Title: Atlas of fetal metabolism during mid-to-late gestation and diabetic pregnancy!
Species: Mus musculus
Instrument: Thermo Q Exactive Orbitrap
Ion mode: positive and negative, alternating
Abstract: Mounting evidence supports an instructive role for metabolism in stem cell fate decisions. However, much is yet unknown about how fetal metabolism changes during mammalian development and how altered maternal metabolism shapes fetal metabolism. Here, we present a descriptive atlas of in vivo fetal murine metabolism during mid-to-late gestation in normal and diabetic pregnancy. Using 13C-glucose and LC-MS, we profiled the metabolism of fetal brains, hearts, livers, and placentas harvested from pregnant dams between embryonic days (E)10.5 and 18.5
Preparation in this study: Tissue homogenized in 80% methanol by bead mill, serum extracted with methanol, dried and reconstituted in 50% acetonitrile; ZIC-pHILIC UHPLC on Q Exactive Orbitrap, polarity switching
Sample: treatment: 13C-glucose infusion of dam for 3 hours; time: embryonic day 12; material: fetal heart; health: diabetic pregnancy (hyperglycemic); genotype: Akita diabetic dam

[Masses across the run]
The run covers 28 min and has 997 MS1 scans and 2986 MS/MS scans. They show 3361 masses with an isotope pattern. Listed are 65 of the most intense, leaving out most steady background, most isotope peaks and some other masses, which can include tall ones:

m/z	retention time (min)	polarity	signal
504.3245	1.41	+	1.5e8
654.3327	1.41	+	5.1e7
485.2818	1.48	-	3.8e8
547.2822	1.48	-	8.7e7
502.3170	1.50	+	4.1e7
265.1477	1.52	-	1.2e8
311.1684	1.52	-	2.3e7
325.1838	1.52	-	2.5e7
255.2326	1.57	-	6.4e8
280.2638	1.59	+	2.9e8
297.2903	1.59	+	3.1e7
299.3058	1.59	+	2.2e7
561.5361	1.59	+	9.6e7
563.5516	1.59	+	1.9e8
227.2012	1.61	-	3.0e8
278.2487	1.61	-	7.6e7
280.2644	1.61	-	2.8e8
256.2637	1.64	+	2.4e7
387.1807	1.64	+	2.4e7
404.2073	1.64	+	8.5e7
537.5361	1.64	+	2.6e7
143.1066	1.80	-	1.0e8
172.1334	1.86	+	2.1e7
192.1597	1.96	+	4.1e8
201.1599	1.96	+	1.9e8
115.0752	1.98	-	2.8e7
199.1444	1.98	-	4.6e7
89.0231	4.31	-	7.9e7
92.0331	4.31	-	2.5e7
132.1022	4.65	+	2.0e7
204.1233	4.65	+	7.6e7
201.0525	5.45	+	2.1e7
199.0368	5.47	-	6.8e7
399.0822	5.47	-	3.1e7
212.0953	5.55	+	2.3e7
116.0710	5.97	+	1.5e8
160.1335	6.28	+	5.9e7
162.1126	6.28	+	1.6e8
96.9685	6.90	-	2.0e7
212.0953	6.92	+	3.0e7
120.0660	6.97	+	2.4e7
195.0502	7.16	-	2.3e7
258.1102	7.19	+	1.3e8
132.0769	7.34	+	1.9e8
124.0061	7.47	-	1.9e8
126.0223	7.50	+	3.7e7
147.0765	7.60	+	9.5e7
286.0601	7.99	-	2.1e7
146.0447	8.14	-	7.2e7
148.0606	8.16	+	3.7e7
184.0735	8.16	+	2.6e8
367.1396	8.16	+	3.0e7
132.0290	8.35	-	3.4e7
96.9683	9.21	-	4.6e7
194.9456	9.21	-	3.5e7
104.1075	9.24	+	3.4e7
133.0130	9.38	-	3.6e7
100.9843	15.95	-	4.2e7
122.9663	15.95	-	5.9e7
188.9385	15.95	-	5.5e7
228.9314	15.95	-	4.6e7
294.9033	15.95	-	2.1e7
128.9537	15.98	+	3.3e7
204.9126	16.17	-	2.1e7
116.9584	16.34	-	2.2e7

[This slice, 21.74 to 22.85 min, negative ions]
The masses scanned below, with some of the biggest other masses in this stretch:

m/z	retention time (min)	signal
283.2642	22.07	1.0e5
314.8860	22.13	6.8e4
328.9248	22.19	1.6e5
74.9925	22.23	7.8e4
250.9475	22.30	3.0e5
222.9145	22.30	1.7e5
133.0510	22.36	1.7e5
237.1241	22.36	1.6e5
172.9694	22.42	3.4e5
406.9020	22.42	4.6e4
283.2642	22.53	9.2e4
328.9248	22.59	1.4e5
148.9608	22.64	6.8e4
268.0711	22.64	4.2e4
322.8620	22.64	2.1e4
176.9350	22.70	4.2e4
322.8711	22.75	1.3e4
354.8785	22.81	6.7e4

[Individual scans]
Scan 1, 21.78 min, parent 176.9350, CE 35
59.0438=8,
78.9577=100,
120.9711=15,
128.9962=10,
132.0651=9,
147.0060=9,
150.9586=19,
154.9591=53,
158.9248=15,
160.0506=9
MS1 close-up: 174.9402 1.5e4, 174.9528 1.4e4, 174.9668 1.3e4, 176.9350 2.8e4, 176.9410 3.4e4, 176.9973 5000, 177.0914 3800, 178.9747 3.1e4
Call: Likely inorganic or metal-containing ion. Estimated probability 0.80. The spectrum may be mixed.

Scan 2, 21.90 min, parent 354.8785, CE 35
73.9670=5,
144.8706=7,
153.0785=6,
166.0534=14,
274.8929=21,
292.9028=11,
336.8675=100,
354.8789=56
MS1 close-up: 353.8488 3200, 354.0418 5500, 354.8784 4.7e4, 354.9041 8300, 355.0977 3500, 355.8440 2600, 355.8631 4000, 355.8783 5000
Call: Likely inorganic or metal-containing ion. Estimated probability 0.80.

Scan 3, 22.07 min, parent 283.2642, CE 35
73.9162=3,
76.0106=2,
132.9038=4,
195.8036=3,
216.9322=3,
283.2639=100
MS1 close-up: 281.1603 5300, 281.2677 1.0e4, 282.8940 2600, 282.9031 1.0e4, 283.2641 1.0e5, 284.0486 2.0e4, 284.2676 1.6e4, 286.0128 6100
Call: Best ion formula, uncertain: C18H35O2-.

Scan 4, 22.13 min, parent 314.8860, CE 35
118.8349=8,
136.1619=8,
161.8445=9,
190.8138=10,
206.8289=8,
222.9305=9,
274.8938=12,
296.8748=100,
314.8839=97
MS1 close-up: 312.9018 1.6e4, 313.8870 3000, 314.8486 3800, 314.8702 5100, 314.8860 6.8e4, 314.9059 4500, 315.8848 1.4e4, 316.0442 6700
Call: Likely inorganic or metal-containing ion. This scan alone may not settle the call. Estimated probability 0.78.

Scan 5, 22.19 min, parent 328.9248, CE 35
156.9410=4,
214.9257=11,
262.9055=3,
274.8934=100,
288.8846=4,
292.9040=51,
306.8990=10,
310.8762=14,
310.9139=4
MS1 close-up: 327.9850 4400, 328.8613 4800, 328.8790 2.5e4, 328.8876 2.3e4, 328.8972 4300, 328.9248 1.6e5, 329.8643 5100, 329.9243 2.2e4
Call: Likely inorganic or metal-containing ion. Estimated probability 0.80.

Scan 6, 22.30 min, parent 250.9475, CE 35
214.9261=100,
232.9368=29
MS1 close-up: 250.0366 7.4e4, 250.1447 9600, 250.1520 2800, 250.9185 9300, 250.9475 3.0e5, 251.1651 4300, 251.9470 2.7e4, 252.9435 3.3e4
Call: Likely inorganic or metal-containing ion. Estimated probability 0.80.

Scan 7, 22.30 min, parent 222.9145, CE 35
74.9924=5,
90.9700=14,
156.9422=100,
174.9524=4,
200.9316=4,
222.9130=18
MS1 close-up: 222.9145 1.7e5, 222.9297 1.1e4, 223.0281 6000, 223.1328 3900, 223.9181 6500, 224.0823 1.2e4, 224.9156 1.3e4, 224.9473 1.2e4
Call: Likely inorganic or metal-containing ion. Estimated probability 0.80.

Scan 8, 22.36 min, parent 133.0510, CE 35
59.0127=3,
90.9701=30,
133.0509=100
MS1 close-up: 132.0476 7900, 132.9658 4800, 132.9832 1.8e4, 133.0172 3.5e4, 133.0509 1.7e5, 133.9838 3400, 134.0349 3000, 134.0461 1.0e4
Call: The ion is C5H9O4-. This scan alone may not settle the call.

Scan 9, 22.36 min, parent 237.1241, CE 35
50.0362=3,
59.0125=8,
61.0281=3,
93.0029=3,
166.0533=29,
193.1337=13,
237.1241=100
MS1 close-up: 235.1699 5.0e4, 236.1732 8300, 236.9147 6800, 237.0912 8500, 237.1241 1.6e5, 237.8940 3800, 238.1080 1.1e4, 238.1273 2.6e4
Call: Best ion formula, uncertain: C12H17N2O3-. This scan alone may not settle the call.

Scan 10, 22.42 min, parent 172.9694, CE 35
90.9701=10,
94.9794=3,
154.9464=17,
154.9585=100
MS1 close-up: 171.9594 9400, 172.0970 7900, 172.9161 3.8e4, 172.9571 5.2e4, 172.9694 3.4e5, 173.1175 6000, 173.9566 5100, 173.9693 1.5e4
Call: Likely inorganic or metal-containing ion. Estimated probability 0.80.

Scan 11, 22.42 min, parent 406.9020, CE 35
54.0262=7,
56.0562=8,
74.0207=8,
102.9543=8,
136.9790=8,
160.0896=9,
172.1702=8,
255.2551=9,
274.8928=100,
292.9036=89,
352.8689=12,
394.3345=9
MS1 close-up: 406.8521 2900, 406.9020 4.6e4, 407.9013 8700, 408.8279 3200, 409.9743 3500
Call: Likely inorganic or metal-containing ion. Estimated probability 0.80.

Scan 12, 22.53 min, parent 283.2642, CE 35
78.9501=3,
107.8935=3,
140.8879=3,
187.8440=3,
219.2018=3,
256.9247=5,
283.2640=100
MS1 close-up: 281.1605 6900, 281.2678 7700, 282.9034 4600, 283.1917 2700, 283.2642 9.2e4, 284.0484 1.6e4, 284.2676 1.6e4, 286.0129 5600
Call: Best ion formula, uncertain: C18H35O2-.

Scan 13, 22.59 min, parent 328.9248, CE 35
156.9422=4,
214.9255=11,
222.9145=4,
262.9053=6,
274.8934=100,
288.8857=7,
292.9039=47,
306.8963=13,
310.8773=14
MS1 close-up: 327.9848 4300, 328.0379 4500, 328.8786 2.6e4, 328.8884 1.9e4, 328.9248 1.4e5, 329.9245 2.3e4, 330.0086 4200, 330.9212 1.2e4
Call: Likely inorganic or metal-containing ion. Estimated probability 0.80.

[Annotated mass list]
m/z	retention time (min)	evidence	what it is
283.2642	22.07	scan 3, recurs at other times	tentatively C18H35O2- (perhaps background, or a peak's tail)
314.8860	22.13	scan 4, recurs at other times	probably an inorganic or metal-containing ion (perhaps background, or a peak's tail)
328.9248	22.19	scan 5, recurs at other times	probably an inorganic or metal-containing ion (perhaps background, or a peak's tail)
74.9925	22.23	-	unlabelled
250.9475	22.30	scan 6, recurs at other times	probably an inorganic or metal-containing ion (perhaps background, or a peak's tail)
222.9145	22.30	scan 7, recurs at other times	probably an inorganic or metal-containing ion (perhaps background, or a peak's tail)
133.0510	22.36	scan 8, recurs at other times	probably C5H9O4- (perhaps background, or a peak's tail)
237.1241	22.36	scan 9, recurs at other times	tentatively C12H17N2O3- (perhaps background, or a peak's tail)
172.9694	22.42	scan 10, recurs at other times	probably an inorganic or metal-containing ion (perhaps background, or a peak's tail)
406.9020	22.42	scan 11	probably an inorganic or metal-containing ion
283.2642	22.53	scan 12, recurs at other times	tentatively C18H35O2- (perhaps background, or a peak's tail)
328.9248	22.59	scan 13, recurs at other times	probably an inorganic or metal-containing ion (perhaps background, or a peak's tail)
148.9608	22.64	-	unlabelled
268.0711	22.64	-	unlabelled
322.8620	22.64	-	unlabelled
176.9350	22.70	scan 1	probably an inorganic or metal-containing ion
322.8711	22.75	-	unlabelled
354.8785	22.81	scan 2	probably an inorganic or metal-containing ion